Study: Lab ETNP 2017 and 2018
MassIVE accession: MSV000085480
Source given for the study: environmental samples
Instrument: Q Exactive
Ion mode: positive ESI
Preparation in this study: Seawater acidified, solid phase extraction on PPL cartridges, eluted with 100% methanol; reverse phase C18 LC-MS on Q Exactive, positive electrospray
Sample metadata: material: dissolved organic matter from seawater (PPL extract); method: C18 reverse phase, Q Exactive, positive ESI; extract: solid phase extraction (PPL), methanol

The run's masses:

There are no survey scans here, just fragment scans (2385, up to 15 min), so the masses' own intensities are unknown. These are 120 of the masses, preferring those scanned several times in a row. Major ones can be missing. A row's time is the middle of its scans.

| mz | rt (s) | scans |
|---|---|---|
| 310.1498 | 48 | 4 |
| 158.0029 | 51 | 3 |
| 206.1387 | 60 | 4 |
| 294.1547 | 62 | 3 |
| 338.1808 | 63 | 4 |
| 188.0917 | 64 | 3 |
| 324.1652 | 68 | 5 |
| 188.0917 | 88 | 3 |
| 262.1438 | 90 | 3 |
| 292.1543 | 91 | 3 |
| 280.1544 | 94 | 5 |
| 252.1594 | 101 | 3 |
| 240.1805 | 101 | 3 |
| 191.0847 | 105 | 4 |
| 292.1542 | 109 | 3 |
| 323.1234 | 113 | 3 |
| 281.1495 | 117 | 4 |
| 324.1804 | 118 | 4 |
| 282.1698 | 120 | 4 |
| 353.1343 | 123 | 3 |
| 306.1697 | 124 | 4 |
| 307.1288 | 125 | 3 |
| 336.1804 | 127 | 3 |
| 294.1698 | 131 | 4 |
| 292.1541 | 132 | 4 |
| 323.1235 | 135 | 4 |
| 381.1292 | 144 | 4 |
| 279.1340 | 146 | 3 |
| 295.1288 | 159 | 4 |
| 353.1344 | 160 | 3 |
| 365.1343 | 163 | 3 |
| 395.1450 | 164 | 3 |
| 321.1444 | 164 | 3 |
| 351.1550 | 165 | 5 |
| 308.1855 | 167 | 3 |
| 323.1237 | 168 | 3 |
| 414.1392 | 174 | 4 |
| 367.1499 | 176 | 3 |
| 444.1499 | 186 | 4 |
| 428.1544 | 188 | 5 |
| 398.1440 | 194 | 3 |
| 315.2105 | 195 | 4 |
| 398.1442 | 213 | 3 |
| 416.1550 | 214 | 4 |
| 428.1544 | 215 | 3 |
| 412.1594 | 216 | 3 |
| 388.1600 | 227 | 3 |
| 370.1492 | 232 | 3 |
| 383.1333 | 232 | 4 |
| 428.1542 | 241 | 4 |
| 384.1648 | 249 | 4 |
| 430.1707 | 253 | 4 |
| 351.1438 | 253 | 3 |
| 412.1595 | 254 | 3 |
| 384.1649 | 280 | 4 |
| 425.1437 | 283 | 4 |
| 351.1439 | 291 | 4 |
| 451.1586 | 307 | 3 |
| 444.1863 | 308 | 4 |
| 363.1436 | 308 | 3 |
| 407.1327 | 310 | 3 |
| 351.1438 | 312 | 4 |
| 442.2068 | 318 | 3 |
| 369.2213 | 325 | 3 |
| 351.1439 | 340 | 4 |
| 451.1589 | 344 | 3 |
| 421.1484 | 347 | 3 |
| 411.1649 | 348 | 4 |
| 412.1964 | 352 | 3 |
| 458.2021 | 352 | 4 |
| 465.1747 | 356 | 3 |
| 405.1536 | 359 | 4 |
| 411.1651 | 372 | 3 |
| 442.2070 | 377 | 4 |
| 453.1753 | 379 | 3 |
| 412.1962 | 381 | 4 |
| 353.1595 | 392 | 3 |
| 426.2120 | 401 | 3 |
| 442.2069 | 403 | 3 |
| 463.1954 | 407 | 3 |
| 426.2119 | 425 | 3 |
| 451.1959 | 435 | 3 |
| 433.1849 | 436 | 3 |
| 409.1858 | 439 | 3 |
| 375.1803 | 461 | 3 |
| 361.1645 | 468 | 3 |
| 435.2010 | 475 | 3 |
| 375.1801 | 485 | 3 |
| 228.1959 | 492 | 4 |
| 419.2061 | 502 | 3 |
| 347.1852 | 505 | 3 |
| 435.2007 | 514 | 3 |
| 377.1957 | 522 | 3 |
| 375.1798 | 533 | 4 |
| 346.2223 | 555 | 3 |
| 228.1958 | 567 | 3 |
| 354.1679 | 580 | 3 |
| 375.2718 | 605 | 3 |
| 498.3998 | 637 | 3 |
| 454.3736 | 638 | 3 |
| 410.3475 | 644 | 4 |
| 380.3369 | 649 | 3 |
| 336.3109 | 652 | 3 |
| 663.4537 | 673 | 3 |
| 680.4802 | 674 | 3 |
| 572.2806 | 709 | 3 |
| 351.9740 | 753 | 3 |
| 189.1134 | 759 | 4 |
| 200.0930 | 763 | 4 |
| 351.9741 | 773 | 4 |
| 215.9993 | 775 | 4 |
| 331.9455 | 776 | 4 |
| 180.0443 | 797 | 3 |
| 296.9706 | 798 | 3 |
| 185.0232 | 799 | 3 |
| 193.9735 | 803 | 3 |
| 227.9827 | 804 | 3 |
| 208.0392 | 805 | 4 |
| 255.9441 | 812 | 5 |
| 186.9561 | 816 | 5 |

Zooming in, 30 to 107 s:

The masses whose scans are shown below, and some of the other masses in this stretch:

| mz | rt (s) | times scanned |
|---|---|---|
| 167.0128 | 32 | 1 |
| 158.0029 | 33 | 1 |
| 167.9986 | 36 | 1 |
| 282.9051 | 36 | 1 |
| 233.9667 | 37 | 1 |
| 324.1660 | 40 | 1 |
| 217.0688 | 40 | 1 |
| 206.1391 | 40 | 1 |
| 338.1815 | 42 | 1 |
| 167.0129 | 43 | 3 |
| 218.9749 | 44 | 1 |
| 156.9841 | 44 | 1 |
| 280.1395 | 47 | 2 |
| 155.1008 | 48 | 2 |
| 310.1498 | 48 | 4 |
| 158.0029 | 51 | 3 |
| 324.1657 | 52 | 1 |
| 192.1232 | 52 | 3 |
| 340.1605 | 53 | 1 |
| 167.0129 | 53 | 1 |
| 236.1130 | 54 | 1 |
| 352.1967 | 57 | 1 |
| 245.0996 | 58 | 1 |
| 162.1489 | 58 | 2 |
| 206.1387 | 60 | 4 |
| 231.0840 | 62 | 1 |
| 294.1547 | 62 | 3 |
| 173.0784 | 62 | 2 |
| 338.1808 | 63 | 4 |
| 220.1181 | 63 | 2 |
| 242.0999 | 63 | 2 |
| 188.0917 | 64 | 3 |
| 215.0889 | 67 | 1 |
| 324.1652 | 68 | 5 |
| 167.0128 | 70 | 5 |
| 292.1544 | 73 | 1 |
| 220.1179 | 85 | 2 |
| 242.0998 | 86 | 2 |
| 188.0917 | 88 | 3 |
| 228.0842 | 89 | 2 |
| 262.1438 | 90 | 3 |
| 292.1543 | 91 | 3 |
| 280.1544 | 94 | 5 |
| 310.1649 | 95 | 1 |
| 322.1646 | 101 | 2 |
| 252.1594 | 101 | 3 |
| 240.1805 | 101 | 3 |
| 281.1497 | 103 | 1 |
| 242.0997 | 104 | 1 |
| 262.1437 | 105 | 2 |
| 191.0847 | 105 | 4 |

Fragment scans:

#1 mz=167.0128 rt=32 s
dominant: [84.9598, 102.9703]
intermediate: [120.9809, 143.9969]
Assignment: Likely inorganic or metal-containing ion.

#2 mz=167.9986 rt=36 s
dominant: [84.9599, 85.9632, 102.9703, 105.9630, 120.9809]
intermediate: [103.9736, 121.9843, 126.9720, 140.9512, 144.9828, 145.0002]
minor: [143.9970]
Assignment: Likely inorganic or metal-containing ion.

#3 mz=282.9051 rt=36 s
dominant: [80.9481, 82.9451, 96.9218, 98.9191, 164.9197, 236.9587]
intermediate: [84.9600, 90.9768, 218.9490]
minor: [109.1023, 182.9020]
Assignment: Likely inorganic or metal-containing ion.

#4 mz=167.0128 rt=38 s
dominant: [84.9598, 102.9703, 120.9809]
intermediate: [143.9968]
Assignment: Likely inorganic or metal-containing ion.

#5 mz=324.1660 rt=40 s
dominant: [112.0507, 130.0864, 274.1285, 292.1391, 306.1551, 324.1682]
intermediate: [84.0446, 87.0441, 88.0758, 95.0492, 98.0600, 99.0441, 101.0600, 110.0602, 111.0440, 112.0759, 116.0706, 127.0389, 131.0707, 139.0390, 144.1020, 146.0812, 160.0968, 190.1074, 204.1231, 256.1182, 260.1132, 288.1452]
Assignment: Precursor loses H2O to 306.1551, CH4O to 292.1391, 2 H2O to 288.1452, C6H12O6 to 144.1020. Formula candidates: C13H26NO8+, score 0.59. Assuming C13H26NO8+: assigned product ions: 292.1391 C12H22NO7+, 130.0864 C6H12NO2+.

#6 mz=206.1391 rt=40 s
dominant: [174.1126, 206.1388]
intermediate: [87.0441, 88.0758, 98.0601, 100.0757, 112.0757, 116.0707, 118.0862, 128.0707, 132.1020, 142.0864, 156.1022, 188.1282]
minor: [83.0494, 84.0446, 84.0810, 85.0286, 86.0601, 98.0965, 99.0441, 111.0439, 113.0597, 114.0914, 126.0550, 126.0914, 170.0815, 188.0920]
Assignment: Precursor loses H2O to 188.1282, CH4O to 174.1126. Tentatively 4-(dimethylamino)-2-methoxy-6-methyloxane-3,5-diol, COC1OC(C)C(O)C(N(C)C)C1O or a related isomer (C9H19NO4, [M+H]+).
Structure candidates for C9H19NO4 [M+H]+, most likely first:
- 4-(dimethylamino)-2-methoxy-6-methyloxane-3,5-diol, COC1OC(C)C(O)C(N(C)C)C1O 0.27
- something else 0.73

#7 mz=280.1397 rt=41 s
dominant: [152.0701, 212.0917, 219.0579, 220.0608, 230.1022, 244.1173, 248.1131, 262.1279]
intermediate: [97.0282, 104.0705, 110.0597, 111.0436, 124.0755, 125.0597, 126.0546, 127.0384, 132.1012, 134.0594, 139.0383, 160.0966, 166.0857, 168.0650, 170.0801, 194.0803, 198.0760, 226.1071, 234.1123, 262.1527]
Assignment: Precursor loses CH4O to 248.1131, 3 H2O to 226.1071. Fragment formulas: 262.1279 C11H20NO6+, 248.1131 C10H18NO6+, 230.1022 C10H16NO5+, 212.0917 C10H14NO4+. Ion C11H22NO7+, likely [M+H]+ of C11H21NO7; structure open.

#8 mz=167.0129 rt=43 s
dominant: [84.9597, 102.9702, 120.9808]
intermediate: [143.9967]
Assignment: Likely inorganic or metal-containing ion.

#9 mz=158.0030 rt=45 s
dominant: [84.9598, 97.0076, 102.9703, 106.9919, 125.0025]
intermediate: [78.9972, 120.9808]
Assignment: Likely calcium adduct ion: CaC6H4N3+.

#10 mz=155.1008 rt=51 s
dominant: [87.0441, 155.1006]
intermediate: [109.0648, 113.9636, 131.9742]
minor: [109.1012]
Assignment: No confident match or formula.

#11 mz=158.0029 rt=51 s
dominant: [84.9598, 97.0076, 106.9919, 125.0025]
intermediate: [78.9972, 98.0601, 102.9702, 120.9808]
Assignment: Likely calcium adduct ion: CaC6H4N3+.

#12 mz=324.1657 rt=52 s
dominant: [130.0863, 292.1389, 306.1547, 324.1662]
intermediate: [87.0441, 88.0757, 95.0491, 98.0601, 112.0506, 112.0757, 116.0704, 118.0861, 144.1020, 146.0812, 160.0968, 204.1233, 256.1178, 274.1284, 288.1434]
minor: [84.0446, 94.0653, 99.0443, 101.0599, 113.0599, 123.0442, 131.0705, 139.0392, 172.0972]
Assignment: Precursor loses H2O to 306.1547, CH4O to 292.1389, C6H12O6 to 144.1020. Ion formula C13H26NO8+; adduct and structure open. This scan alone may not settle the call.

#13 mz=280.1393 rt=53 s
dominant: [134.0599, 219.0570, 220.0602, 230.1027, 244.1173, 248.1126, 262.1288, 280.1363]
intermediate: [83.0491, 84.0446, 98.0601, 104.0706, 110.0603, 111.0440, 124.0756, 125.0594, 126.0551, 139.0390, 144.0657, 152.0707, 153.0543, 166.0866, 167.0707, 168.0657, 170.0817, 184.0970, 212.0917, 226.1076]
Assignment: Precursor loses H2O to 262.1288, CH4O to 248.1126, 2 H2O to 244.1173, 3 H2O to 226.1076. Assigned ions: 262.1288 C11H20NO6+, 248.1126 C10H18NO6+, 244.1173 C11H18NO5+, 230.1027 C10H16NO5+, 212.0917 C10H14NO4+, 134.0599 C8H8NO+. Ion C11H22NO7+, likely [M+H]+ of C11H21NO7; structure open.

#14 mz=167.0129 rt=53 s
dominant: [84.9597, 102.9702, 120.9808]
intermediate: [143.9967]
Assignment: Likely inorganic or metal-containing ion.

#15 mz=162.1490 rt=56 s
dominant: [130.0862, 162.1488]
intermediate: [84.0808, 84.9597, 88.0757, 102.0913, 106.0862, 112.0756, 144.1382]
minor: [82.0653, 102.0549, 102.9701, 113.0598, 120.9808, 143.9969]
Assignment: Precursor loses H2O to 144.1382, C4H8 to 106.0862. Ion C8H20NO2+, likely [M+H]+ of C8H19NO2; structure open.

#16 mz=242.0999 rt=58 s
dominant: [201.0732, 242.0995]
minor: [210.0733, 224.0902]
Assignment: Precursor loses CH4O to 210.0733. Ion C9H17NNaO5+, likely [M+Na]+ of C9H17NO5; structure open. This scan alone may not settle the call.

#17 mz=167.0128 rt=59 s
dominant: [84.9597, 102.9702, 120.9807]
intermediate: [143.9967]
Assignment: Likely inorganic or metal-containing ion.

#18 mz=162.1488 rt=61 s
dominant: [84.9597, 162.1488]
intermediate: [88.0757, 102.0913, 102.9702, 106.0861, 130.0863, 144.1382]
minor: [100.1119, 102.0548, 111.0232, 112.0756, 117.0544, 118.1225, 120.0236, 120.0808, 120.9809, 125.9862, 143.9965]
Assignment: Precursor loses H2O to 144.1382, C4H8 to 106.0861. Ion C8H20NO2+, likely [M+H]+ of C8H19NO2; structure open.

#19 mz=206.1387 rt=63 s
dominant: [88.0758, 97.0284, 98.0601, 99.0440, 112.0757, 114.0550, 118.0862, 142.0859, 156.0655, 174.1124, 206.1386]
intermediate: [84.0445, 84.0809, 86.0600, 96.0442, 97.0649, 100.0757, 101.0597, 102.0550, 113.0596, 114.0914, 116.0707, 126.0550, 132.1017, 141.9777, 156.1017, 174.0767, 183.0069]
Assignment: Precursor loses CH4O to 174.1124. Ion formula C9H20NO4+; adduct and structure open.

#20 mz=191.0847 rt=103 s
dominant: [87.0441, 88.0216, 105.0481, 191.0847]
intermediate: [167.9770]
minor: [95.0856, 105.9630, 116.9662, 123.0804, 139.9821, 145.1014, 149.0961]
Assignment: Ion C7H15N2O2S+, likely [M+H]+ of C7H14N2O2S; structure open. Likely class: Carboxylic acids and derivatives.

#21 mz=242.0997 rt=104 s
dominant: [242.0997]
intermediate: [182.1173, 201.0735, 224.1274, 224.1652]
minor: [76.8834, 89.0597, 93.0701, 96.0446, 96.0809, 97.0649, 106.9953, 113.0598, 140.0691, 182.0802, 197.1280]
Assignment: Best ion formula, uncertain: C9H17NNaO5+. This scan alone may not settle the call.

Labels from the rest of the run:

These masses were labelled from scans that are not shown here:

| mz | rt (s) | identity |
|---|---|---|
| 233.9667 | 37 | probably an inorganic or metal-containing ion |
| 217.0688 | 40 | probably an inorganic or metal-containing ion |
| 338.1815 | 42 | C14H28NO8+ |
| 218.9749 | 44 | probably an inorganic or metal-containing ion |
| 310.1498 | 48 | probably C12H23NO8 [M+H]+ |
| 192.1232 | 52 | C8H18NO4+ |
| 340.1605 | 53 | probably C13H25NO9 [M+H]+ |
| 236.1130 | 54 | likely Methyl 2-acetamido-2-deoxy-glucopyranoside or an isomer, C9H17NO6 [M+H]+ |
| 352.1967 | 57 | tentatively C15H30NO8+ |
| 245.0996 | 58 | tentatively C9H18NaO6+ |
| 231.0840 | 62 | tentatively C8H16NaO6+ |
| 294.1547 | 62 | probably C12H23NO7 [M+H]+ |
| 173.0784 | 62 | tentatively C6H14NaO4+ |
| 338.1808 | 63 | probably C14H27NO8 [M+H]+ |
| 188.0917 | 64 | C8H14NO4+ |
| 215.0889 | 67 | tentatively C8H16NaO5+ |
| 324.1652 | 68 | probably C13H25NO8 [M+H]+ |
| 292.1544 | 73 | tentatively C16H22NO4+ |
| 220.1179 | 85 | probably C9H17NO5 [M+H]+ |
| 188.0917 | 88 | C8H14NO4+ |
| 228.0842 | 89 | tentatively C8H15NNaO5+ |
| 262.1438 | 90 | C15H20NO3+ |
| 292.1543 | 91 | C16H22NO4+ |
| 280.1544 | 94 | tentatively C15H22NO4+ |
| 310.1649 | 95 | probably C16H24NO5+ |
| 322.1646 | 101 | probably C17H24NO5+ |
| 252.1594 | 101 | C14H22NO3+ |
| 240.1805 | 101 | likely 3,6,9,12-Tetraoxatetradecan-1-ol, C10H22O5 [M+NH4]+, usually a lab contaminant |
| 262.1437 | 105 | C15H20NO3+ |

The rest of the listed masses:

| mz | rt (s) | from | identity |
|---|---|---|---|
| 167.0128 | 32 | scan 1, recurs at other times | probably an inorganic or metal-containing ion (perhaps background, or a peak's tail) |
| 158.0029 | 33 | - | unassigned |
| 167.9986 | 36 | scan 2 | probably an inorganic or metal-containing ion |
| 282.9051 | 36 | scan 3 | probably an inorganic or metal-containing ion |
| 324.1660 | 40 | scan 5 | unassigned |
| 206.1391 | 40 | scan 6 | tentatively 4-(dimethylamino)-2-methoxy-6-methyloxane-3,5-diol or an isomer, C9H19NO4 [M+H]+ |
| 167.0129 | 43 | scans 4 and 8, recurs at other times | probably an inorganic or metal-containing ion (perhaps background, or a peak's tail) |
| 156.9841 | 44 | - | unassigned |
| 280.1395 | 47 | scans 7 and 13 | probably C11H21NO7 [M+H]+ |
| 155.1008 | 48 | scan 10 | unassigned |
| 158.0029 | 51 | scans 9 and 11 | probably a calcium adduct ion |
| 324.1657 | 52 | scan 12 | probably C13H26NO8+ |
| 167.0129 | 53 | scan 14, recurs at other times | probably an inorganic or metal-containing ion (perhaps background, or a peak's tail) |
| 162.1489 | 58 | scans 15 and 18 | probably C8H19NO2 [M+H]+ |
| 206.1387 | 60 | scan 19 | C9H20NO4+ |
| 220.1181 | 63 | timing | probably [M+H]+ of the molecule that gives 242.0999 (C9H17NO5) |
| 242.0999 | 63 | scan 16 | probably C9H17NO5 [M+Na]+ |
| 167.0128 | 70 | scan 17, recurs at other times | probably an inorganic or metal-containing ion (perhaps background, or a peak's tail) |
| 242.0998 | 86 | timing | probably [M+Na]+ of the molecule that gives 220.1179 (C9H17NO5) |
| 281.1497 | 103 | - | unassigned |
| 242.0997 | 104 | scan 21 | tentatively C9H17NNaO5+ |
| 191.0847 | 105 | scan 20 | probably C7H14N2O2S [M+H]+ |

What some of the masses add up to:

- At 63 s, 2 masses probably come from one molecule, C9H17NO5: 242.0999 [M+Na]+ and 220.1181 [M+H]+.
- At 85 s, 2 masses probably come from one molecule, C9H17NO5: 220.1179 [M+H]+ and 242.0998 [M+Na]+.